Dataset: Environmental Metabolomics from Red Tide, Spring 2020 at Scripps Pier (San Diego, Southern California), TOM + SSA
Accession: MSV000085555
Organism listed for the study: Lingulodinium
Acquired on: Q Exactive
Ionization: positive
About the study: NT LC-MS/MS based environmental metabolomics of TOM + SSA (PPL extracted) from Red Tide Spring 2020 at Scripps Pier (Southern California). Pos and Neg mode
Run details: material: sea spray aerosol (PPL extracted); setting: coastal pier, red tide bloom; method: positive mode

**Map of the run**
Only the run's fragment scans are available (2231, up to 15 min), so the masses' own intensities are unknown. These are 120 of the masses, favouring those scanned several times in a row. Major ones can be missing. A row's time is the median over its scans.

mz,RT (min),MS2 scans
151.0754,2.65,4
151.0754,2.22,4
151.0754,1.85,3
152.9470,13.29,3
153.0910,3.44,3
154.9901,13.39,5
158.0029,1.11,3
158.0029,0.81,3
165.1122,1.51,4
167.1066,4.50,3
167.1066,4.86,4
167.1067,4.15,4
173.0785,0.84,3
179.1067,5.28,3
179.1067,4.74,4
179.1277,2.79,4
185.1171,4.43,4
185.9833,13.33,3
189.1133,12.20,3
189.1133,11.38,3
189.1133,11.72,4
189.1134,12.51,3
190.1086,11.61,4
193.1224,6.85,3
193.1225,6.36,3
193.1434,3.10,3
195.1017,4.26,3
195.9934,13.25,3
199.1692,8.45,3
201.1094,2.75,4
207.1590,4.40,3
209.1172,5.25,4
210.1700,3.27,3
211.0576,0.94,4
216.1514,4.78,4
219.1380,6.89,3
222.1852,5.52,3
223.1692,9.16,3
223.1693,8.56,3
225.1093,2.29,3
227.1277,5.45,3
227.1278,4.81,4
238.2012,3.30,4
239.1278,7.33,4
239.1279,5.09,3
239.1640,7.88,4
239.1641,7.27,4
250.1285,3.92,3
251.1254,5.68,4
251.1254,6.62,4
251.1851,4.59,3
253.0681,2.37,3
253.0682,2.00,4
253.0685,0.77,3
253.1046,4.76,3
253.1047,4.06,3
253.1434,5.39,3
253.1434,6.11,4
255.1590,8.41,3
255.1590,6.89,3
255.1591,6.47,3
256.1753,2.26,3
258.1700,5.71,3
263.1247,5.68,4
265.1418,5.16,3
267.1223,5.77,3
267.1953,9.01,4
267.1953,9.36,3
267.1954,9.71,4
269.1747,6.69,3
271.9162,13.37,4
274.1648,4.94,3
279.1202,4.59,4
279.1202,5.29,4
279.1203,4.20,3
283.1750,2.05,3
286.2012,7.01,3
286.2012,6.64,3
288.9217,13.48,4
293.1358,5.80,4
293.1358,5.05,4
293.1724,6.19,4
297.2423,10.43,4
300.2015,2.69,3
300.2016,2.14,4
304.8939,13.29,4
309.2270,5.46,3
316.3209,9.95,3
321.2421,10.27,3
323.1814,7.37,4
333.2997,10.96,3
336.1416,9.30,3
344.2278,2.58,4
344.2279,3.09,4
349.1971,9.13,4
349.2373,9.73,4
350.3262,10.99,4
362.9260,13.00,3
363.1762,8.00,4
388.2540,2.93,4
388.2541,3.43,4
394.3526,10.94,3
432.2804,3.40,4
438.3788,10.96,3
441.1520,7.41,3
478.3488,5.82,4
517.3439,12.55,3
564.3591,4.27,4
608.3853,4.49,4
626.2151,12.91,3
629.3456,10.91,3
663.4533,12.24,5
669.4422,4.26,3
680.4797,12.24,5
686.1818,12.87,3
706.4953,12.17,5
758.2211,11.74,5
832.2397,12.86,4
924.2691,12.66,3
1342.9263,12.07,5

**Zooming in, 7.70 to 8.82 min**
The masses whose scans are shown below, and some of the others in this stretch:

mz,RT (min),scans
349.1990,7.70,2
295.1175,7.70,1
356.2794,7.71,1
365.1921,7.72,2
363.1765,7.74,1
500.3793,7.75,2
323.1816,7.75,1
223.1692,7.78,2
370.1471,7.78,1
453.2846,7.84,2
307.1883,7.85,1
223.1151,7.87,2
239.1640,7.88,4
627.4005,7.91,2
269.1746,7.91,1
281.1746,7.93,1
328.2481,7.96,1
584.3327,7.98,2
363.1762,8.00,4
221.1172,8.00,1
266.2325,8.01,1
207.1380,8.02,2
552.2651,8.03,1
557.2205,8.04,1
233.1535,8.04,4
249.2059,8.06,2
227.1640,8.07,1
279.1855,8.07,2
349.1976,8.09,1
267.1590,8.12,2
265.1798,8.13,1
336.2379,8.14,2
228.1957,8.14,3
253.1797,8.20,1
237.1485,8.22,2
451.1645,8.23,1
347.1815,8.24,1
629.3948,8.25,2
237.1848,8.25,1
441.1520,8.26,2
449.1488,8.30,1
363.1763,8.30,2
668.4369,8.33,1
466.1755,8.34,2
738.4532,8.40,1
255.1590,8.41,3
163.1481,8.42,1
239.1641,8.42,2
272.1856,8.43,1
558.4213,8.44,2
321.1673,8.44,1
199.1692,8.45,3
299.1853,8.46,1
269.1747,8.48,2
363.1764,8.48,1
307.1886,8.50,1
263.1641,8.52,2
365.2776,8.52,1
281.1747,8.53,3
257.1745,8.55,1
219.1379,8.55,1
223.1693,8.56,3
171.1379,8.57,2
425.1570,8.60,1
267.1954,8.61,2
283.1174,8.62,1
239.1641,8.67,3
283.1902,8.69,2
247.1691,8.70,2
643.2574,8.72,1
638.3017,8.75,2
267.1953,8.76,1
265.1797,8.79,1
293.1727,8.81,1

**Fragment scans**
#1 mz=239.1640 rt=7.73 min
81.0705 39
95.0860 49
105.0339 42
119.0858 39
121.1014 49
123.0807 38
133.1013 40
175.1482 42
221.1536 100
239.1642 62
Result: Composition C14H23O3+; not identified further. (p = 0.99).
Fragment ions: 239.1642: C14H23O3+ precursor | 221.1536: C14H21O2+ (loss of H2O) | 175.1482: C13H19+ (loss of CH2O2 + H2O) | 119.0858: C9H11+ | 105.0339: C7H5O+ | 95.0860: C7H11+ | 81.0705: C6H9+

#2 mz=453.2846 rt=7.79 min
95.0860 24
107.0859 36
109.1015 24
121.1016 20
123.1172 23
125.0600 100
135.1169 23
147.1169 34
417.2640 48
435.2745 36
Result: Composition C25H41O7+; not identified further. (p = 0.96).
Fragment ions: 435.2745: C25H39O6+ (loss of H2O) | 417.2640: C25H37O5+ (loss of 2 H2O) | 147.1169: C11H15+ | 135.1169: C10H15+ | 125.0600: C7H9O2+ | 123.1172: C9H15+ | 109.1015: C8H13+ | 107.0859: C8H11+ | 95.0860: C7H11+

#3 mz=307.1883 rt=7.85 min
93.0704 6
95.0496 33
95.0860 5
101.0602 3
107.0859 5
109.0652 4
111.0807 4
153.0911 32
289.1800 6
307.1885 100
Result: Fragments with one fitting formula: 111.0807 C7H11O+, 109.0652 C7H9O+, 107.0859 C8H11+, 101.0602 C5H9O2+, 95.0860 C7H11+, 95.0496 C6H7O+, 93.0704 C7H9+. Formula candidates: C16H28NaO4+, score 0.10.

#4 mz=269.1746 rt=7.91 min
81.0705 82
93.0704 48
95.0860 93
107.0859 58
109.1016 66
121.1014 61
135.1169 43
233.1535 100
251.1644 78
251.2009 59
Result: Composition C15H25O4+; not identified further. (p = 0.99).
Fragment ions: 251.1644: C15H23O3+ (loss of H2O) | 233.1535: C15H21O2+ (loss of 2 H2O) | 135.1169: C10H15+ | 109.1016: C8H13+ | 107.0859: C8H11+ | 95.0860: C7H11+ | 93.0704: C7H9+ | 81.0705: C6H9+

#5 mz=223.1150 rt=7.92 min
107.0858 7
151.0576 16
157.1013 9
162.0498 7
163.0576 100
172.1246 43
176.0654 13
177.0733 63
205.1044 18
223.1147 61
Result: Composition C13H19OS+; not identified further. (p = 0.97).
Fragment ions: 223.1147: C13H19OS+ precursor | 205.1044: C13H17S+ (loss of H2O) | 177.0733: C11H13S+ (loss of C2H6O) | 176.0654: C11H12S+• | 172.1246: C13H16+• | 163.0576: C10H11S+ (loss of C3H8O) | 157.1013: C12H13+ | 151.0576: C9H11S+ (loss of C4H8O) | 107.0858: C8H11+

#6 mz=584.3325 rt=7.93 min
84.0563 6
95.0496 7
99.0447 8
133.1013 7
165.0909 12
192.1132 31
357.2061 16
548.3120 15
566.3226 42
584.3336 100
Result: Composition C32H46N3O7+; not identified further. (p = 0.93).
Fragment ions: 584.3336: C32H46N3O7+ precursor | 566.3226: C32H44N3O6+ (loss of H2O) | 548.3120: C32H42N3O5+ (loss of 2 H2O) | 357.2061: C22H29O4+ | 192.1132: C10H14N3O+ | 165.0909: C10H13O2+ | 99.0447: C5H7O2+ | 95.0496: C6H7O+ | 84.0563: C3H6N3+
Candidates for C32H45N3O7 [M+H]+, with the chance of each: CCNC(CCC1=CCNC(N)=C1)COc1cc(C2CC(O)CC(CCc3ccc(O)c(OC)c3)O2)cc(OC)c1O, p=0.10 | none of these, p=0.90

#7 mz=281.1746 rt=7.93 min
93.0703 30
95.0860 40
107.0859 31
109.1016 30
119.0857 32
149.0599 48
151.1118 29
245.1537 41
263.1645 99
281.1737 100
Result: Composition C16H25O4+; not identified further. (p = 1.00).
Fragment ions: 281.1737: C16H25O4+ precursor | 263.1645: C16H23O3+ (loss of H2O) | 245.1537: C16H21O2+ (loss of 2 H2O) | 151.1118: C10H15O+ | 149.0599: C9H9O2+ | 119.0857: C9H11+ | 109.1016: C8H13+ | 107.0859: C8H11+ | 95.0860: C7H11+ | 93.0703: C7H9+

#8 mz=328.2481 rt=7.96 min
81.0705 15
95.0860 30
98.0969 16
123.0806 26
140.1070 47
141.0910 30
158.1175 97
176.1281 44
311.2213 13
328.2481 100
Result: Composition C18H34NO4+; not identified further. (p = 1.00).
Fragment ions: 328.2481: C18H34NO4+ precursor | 176.1281: C8H18NO3+ | 158.1175: C8H16NO2+ | 141.0910: C8H13O2+ | 140.1070: C8H14NO+ | 98.0969: C6H12N+ | 95.0860: C7H11+ | 81.0705: C6H9+

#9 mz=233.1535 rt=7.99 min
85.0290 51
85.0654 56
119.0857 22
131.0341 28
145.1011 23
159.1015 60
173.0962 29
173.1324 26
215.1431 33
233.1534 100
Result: Composition C15H21O2+; not identified further. (p = 1.00).
Fragment ions: 233.1534: C15H21O2+ precursor | 215.1431: C15H19O+ (loss of H2O) | 173.1324: C13H17+ (loss of C2H4O2) | 173.0962: C12H13O+ (loss of C3H8O) | 145.1011: C11H13+ (loss of C4H8O2) | 119.0857: C9H11+ | 85.0654: C5H9O+ | 85.0290: C4H5O2+

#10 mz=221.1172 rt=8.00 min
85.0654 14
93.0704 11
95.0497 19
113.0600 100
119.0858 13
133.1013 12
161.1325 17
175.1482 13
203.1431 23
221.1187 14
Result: Composition C13H17O3+; not identified further. (p = 1.00).
Fragment ions: 221.1187: C13H17O3+ precursor | 119.0858: C9H11+ | 113.0600: C6H9O2+ | 95.0497: C6H7O+ | 93.0704: C7H9+ | 85.0654: C5H9O+

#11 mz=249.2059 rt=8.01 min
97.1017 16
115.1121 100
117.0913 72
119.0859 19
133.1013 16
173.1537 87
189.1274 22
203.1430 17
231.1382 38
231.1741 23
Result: Ion C13H29O4+, likely [M+H]+ of C13H28O4; structure open. (p = 0.97). Class: Organooxygen compounds.
Fragment ions: 173.1537: C10H21O2+ (loss of C3H8O2) | 119.0859: C9H11+ | 117.0913: C6H13O2+ | 115.1121: C7H15O+ | 97.1017: C7H13+

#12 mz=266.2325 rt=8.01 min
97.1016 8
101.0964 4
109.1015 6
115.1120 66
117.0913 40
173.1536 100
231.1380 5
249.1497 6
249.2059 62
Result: Comes out with scan 11, and the two masses fit one molecule, C13H28O4, as [M+H]+ there and [M+NH4]+ here. Tentatively Tri(propylene glycol) butyl ether, CCCCOCC(C)OCC(C)OCC(C)O (C13H28O4, [M+NH4]+). (p = 0.69). Class: Organooxygen compounds.
Fragment ions: 249.2059: C13H29O4+ (loss of NH3) | 173.1536: C10H21O2+ | 117.0913: C6H13O2+ | 115.1120: C7H15O+ | 109.1015: C8H13+ | 101.0964: C6H13O+ | 97.1016: C7H13+
Candidates for C13H28O4 [M+NH4]+, with the chance of each: Tri(propylene glycol) butyl ether, CCCCOCC(C)OCC(C)OCC(C)O, p=0.69 | 3-[3-(3-butoxypropoxy)propoxy]propan-1-ol, CCCCOCCCOCCCOCCCO, p=0.08 | none of these, p=0.23

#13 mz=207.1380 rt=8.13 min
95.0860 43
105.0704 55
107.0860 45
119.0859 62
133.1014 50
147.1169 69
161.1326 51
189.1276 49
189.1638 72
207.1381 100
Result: Composition C13H19O2+; not identified further. (p = 1.00).
Fragment ions: 207.1381: C13H19O2+ precursor | 189.1276: C13H17O+ (loss of H2O) | 161.1326: C12H17+ (loss of CH2O2) | 147.1169: C11H15+ (loss of C2H4O2) | 119.0859: C9H11+ (loss of C4H8O2) | 107.0860: C8H11+ | 105.0704: C8H9+ | 95.0860: C7H11+

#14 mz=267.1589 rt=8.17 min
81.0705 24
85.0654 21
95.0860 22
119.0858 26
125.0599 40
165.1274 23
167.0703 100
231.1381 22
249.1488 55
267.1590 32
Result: Composition C15H23O4+; not identified further. (p = 1.00).
Fragment ions: 267.1590: C15H23O4+ precursor | 249.1488: C15H21O3+ (loss of H2O) | 231.1381: C15H19O2+ (loss of 2 H2O) | 167.0703: C9H11O3+ | 165.1274: C11H17O+ | 125.0599: C7H9O2+ | 119.0858: C9H11+ | 95.0860: C7H11+ | 85.0654: C5H9O+ | 81.0705: C6H9+

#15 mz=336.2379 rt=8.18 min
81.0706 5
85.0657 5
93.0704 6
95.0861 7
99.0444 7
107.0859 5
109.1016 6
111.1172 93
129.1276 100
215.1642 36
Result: Ion C16H34NO6+, likely [M+NH4]+ of C16H30O6; structure open. (p = 0.98).
Fragment ions: 215.1642: C12H23O3+ | 129.1276: C8H17O+ | 111.1172: C8H15+ | 109.1016: C8H13+ | 107.0859: C8H11+ | 99.0444: C5H7O2+ | 95.0861: C7H11+ | 93.0704: C7H9+ | 85.0657: C5H9O+ | 81.0706: C6H9+

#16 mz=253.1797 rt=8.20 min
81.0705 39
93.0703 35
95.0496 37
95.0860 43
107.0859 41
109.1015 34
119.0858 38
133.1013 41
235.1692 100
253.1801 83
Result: Ion C15H25O3+, likely [M+H]+ of C15H24O3; structure open. (p = 0.77).
Fragment ions: 253.1801: C15H25O3+ precursor | 235.1692: C15H23O2+ (loss of H2O) | 119.0858: C9H11+ | 109.1015: C8H13+ | 107.0859: C8H11+ | 95.0860: C7H11+ | 95.0496: C6H7O+ | 93.0703: C7H9+ | 81.0705: C6H9+

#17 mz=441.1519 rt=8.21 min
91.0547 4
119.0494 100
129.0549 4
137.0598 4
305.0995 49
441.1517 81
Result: Ion C22H26NaO8+, likely [M+Na]+ of C22H26O8; structure open. (p = 0.95). Class: Benzene and substituted derivatives.
Fragment ions: 441.1517: C22H26NaO8+ precursor | 305.0995: C14H18NaO6+ | 137.0598: C8H9O2+ | 129.0549: C6H9O3+ | 119.0494: C8H7O+ | 91.0547: C7H7+

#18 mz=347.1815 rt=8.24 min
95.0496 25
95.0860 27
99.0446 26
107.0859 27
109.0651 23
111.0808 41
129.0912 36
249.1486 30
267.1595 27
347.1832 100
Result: Fragments with one fitting formula: 129.0912 C7H13O2+, 111.0808 C7H11O+, 109.0651 C7H9O+, 107.0859 C8H11+, 99.0446 C5H7O2+, 95.0860 C7H11+, 95.0496 C6H7O+. Formula candidates: C15H27N2O7+, score 0.34.

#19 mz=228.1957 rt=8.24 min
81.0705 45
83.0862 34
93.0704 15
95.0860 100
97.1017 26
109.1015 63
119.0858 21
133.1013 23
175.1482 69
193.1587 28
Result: Composition C13H26NO2+; not identified further. (p = 1.00). Class: Fatty Acyls.
Fragment ions: 193.1587: C13H21O+ (loss of H2O + NH3) | 175.1482: C13H19+ (loss of 2 H2O + NH3) | 119.0858: C9H11+ | 109.1015: C8H13+ | 97.1017: C7H13+ | 95.0860: C7H11+ | 93.0704: C7H9+ | 83.0862: C6H11+ | 81.0705: C6H9+

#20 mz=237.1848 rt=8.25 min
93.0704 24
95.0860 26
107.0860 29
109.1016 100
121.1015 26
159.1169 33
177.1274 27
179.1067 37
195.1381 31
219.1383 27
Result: Composition C15H25O2+; not identified further. (p = 1.00).
Fragment ions: 195.1381: C12H19O2+ (loss of C3H6) | 179.1067: C11H15O2+ (loss of C4H10) | 177.1274: C12H17O+ (loss of C3H8O) | 159.1169: C12H15+ | 109.1016: C8H13+ | 107.0860: C8H11+ | 95.0860: C7H11+ | 93.0704: C7H9+

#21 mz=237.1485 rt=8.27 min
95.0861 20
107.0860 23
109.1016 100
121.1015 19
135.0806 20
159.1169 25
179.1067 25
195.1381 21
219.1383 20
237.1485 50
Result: Composition C14H21O3+; not identified further. (p = 0.99).
Fragment ions: 237.1485: C14H21O3+ precursor | 219.1383: C14H19O2+ (loss of H2O) | 195.1381: C12H19O2+ (loss of C2H2O) | 179.1067: C11H15O2+ (loss of C3H6O) | 159.1169: C12H15+ (loss of C2H6O3) | 109.1016: C8H13+ | 107.0860: C8H11+ | 95.0861: C7H11+

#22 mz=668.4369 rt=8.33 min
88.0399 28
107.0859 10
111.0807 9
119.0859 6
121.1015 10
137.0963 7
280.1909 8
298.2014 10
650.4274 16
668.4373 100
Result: Composition C36H62NO10+; not identified further. (p = 0.99).
Fragment ions: 668.4373: C36H62NO10+ precursor | 650.4274: C36H60NO9+ (loss of H2O) | 298.2014: C16H28NO4+ | 280.1909: C16H26NO3+ | 137.0963: C9H13O+ | 119.0859: C9H11+ | 111.0807: C7H11O+ | 107.0859: C8H11+ | 88.0399: C3H6NO2+

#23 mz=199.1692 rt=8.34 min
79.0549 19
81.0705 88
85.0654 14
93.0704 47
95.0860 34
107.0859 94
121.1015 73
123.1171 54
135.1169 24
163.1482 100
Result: Ion C12H23O2+, likely [M+H]+ of C12H22O2; structure open. (p = 0.82).
Fragment ions: 163.1482: C12H19+ (loss of 2 H2O) | 135.1169: C10H15+ | 123.1171: C9H15+ (loss of C3H8O2) | 107.0859: C8H11+ | 95.0860: C7H11+ | 93.0704: C7H9+ | 85.0654: C5H9O+ | 81.0705: C6H9+ | 79.0549: C6H7+

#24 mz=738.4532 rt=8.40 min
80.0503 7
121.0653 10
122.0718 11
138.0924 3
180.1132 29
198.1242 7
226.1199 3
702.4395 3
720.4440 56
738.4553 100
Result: C40H58F2N7O4+ fits the precursor's mass; [M+H]+ of C40H57F2N7O4. Structure not assigned.
Fragment ions: 738.4553: C40H58F2N7O4+ precursor | 720.4440: C40H56F2N7O3+ (loss of H2O) | 198.1242: C9H16N3O2+ | 180.1132: C9H14N3O+

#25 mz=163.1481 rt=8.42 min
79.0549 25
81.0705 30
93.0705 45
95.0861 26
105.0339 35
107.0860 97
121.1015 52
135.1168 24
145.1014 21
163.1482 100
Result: Appears at about the same time as scan 23, and the two masses fit one molecule, C12H22O2, as [M+H]+ there and [M+H-2H2O]+ here. The ion is then C12H19+.
Fragment ions: 163.1482: C12H19+ precursor | 135.1168: C10H15+ (loss of C2H4) | 107.0860: C8H11+ (loss of C4H8) | 95.0861: C7H11+ (loss of C5H8) | 93.0705: C7H9+ (loss of C5H10) | 81.0705: C6H9+ (loss of C6H10) | 79.0549: C6H7+ (loss of C6H12)

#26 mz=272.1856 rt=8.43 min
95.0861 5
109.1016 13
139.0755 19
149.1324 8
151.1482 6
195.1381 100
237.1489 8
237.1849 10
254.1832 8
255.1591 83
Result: Composition C14H26NO4+; not identified further. (p = 1.00).
Fragment ions: 255.1591: C14H23O4+ (loss of NH3) | 237.1489: C14H21O3+ (loss of H2O + NH3) | 195.1381: C12H19O2+ (loss of C2H7NO2) | 151.1482: C11H19+ | 149.1324: C11H17+ | 139.0755: C8H11O2+ | 109.1016: C8H13+ | 95.0861: C7H11+

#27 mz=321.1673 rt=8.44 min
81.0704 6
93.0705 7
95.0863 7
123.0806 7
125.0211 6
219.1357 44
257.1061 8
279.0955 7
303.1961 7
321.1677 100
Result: Ion C16H26NaO5+, likely [M+Na]+ of C16H26O5; structure open. (p = 0.97).
Fragment ions: 321.1677: C16H26NaO5+ precursor | 219.1357: C12H20NaO2+ | 125.0211: C4H6NaO3+ | 95.0863: C7H11+ | 93.0705: C7H9+ | 81.0704: C6H9+

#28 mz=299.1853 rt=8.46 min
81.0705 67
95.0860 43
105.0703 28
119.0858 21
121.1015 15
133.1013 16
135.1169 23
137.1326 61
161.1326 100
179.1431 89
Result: Elutes with scan 27, and the two masses fit one molecule, C16H26O5, as [M+Na]+ there and [M+H]+ here. That would make the ion C16H27O5+.
Fragment ions: 179.1431: C12H19O+ | 161.1326: C12H17+ | 137.1326: C10H17+ | 135.1169: C10H15+ | 119.0858: C9H11+ | 105.0703: C8H9+ | 95.0860: C7H11+ | 81.0705: C6H9+

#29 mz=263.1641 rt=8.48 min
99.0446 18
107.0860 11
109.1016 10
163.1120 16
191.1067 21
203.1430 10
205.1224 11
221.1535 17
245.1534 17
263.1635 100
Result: Composition C16H23O3+; not identified further. (p = 1.00).
Fragment ions: 263.1635: C16H23O3+ precursor | 245.1534: C16H21O2+ (loss of H2O) | 221.1535: C14H21O2+ (loss of C2H2O) | 205.1224: C13H17O2+ (loss of C3H6O) | 203.1430: C14H19O+ (loss of C2H4O2) | 191.1067: C12H15O2+ (loss of C4H8O) | 163.1120: C11H15O+ | 109.1016: C8H13+ | 107.0860: C8H11+ | 99.0446: C5H7O2+

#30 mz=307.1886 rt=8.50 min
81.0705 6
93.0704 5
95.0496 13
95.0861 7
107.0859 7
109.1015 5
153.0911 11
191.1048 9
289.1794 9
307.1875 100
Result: Neutral losses: H2O to 289.1794. Fragments with one fitting formula: 109.1015 C8H13+, 107.0859 C8H11+, 95.0861 C7H11+, 95.0496 C6H7O+, 93.0704 C7H9+, 81.0705 C6H9+.

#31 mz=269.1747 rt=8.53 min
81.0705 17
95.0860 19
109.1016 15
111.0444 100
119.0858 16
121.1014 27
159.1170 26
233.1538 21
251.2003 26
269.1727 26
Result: Ion C15H25O4+, likely [M+H]+ of C15H24O4; structure open. (p = 0.73).
Fragment ions: 269.1727: C15H25O4+ precursor | 233.1538: C15H21O2+ (loss of 2 H2O) | 159.1170: C12H15+ | 119.0858: C9H11+ | 111.0444: C6H7O2+ | 109.1016: C8H13+ | 95.0860: C7H11+ | 81.0705: C6H9+

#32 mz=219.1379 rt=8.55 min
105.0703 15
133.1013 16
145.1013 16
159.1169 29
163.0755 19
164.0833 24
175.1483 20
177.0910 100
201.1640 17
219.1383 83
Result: Composition C14H19O2+; not identified further. (p = 0.99).
Fragment ions: 219.1383: C14H19O2+ precursor | 177.0910: C11H13O2+ (loss of C3H6) | 175.1483: C13H19+ (loss of CO2) | 164.0833: C10H12O2+• | 163.0755: C10H11O2+ (loss of C4H8) | 159.1169: C12H15+ (loss of C2H4O2) | 145.1013: C11H13+ (loss of C3H6O2) | 105.0703: C8H9+
Candidates for C14H18O2 [M+H]+, with the chance of each: 2,2,7,7-tetramethyl-3,6-dihydrofuro[3,2-g][1]benzofuran, CC1(C)Cc2ccc3c(c2O1)OC(C)(C)C3, p=0.12 | 3,8-dimethyl-2,3,4,7,8,9-hexahydropyrano[2,3-g]chromene, CC1COc2cc3c(cc2C1)OCC(C)C3, p=0.05 | 2,2-dimethyl-7-(2-methylprop-2-enoxy)-3H-1-benzofuran, C=C(C)COc1cccc2c1OC(C)(C)C2, p=0.04 | none of these, p=0.79

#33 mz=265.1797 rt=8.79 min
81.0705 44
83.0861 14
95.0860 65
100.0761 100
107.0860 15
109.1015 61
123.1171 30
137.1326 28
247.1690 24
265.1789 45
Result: Composition C16H25O3+; not identified further. (p = 1.00).
Fragment ions: 265.1789: C16H25O3+ precursor | 247.1690: C16H23O2+ (loss of H2O) | 137.1326: C10H17+ | 123.1171: C9H15+ | 109.1015: C8H13+ | 107.0860: C8H11+ | 95.0860: C7H11+ | 83.0861: C6H11+ | 81.0705: C6H9+

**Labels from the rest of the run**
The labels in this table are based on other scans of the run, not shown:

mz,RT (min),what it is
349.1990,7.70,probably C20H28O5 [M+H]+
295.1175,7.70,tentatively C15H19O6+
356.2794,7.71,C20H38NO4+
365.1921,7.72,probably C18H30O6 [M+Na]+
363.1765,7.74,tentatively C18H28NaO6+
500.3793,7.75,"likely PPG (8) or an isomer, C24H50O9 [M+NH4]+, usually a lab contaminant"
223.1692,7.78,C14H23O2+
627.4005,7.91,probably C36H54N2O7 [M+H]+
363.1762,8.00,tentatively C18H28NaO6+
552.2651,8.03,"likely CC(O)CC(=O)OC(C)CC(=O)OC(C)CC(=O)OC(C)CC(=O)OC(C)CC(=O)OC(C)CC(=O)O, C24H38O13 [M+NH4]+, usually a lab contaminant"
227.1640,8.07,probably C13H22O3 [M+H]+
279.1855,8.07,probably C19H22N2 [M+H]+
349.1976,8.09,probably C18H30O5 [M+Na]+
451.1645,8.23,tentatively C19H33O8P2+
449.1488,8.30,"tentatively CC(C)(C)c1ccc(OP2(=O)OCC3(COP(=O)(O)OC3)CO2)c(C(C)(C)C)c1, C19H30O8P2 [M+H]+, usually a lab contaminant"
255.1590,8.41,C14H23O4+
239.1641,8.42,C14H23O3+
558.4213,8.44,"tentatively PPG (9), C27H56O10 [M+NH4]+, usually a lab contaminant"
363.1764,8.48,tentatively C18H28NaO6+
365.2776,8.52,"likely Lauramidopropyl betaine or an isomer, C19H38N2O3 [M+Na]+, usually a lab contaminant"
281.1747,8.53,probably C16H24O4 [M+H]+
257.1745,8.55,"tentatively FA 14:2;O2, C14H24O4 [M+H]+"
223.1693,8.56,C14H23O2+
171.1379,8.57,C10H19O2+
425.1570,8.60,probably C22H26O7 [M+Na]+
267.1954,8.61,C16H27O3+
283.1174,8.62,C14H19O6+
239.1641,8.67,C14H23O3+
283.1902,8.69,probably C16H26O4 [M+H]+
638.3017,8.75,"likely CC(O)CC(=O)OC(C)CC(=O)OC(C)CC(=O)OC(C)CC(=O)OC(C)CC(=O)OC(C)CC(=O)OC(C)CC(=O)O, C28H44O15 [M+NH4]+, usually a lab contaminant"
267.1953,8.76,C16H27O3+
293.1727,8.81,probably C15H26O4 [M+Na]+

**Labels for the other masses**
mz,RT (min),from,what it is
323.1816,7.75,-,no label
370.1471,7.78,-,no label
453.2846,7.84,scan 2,C25H41O7+
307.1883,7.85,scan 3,no label
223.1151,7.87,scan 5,C13H19OS+
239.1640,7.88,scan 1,C14H23O3+
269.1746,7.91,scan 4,C15H25O4+
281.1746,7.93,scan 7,C16H25O4+
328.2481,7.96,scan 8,C18H34NO4+
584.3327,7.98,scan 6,C32H46N3O7+
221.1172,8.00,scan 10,C13H17O3+
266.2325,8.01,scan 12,"tentatively Tri(propylene glycol) butyl ether, C13H28O4 [M+NH4]+, usually a lab contaminant"
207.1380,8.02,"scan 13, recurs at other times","C13H19O2+ (perhaps background, or a peak's tail)"
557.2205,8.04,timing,"probably [M+Na]+ of the molecule that gives 552.2651 (C24H38O13), usually a lab contaminant"
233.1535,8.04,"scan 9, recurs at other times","C15H21O2+ (perhaps background, or a peak's tail)"
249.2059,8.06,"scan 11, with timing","probably [M+H]+ of the molecule that gives 266.2325 (tentatively Tri(propylene glycol) butyl ether), usually a lab contaminant"
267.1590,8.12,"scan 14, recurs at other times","C15H23O4+ (perhaps background, or a peak's tail)"
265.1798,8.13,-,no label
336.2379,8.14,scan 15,probably C16H30O6 [M+NH4]+
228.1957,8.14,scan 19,C13H26NO2+
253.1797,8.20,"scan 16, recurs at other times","probably C15H24O3 [M+H]+ (perhaps background, or a peak's tail)"
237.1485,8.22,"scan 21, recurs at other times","C14H21O3+ (perhaps background, or a peak's tail)"
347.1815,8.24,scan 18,no label
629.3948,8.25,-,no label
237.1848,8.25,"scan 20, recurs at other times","C15H25O2+ (perhaps background, or a peak's tail)"
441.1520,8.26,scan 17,probably C22H26O8 [M+Na]+
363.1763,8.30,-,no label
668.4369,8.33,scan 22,C36H62NO10+
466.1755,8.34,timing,"probably [M+NH4]+ of the molecule that gives 449.1488 (C19H30O8P2), usually a lab contaminant"
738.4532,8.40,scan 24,probably C40H57F2N7O4 [M+H]+
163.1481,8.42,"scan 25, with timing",probably [M+H-2H2O]+ of the molecule that gives 199.1692 (C12H22O2)
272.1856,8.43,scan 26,C14H26NO4+
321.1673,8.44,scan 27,probably C16H26O5 [M+Na]+
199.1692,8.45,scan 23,probably C12H22O2 [M+H]+
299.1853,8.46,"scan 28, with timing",probably [M+H]+ of the molecule that gives 321.1673 (C16H26O5)
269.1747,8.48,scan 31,probably C15H24O4 [M+H]+
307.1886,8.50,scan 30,no label
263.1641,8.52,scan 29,C16H23O3+
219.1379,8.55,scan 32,C14H19O2+
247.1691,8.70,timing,probably [M+H-2H2O]+ of the molecule that gives 283.1902 (C16H26O4)
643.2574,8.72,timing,"probably [M+Na]+ of the molecule that gives 638.3017 (C28H44O15), usually a lab contaminant"
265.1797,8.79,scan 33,C16H25O3+

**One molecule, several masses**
- At 8.01 min, 2 masses probably come from one molecule, tentatively Tri(propylene glycol) butyl ether (C13H28O4), usually a lab contaminant: 266.2325 [M+NH4]+ and 249.2059 [M+H]+.
- At 8.03 min, 2 masses probably come from one molecule, likely CC(O)CC(=O)OC(C)CC(=O)OC(C)CC(=O)OC(C)CC(=O)OC(C)CC(=O)OC(C)CC(=O)O (C24H38O13), usually a lab contaminant: 552.2651 [M+NH4]+ and 557.2205 [M+Na]+.
- At 8.30 min, 2 masses probably come from one molecule, tentatively CC(C)(C)c1ccc(OP2(=O)OCC3(COP(=O)(O)OC3)CO2)c(C(C)(C)C)c1 (C19H30O8P2), usually a lab contaminant: 449.1488 [M+H]+ and 466.1755 [M+NH4]+.
- At 8.44 min, 2 masses probably come from one molecule, C16H26O5: 321.1673 [M+Na]+ and 299.1853 [M+H]+.
- At 8.45 min, 2 masses probably come from one molecule, C12H22O2: 199.1692 [M+H]+ and 163.1481 [M+H-2H2O]+.
- At 8.69 min, 2 masses probably come from one molecule, C16H26O4: 283.1902 [M+H]+ and 247.1691 [M+H-2H2O]+.
- At 8.75 min, 2 masses probably come from one molecule, likely CC(O)CC(=O)OC(C)CC(=O)OC(C)CC(=O)OC(C)CC(=O)OC(C)CC(=O)OC(C)CC(=O)OC(C)CC(=O)O (C28H44O15), usually a lab contaminant: 638.3017 [M+NH4]+ and 643.2574 [M+Na]+.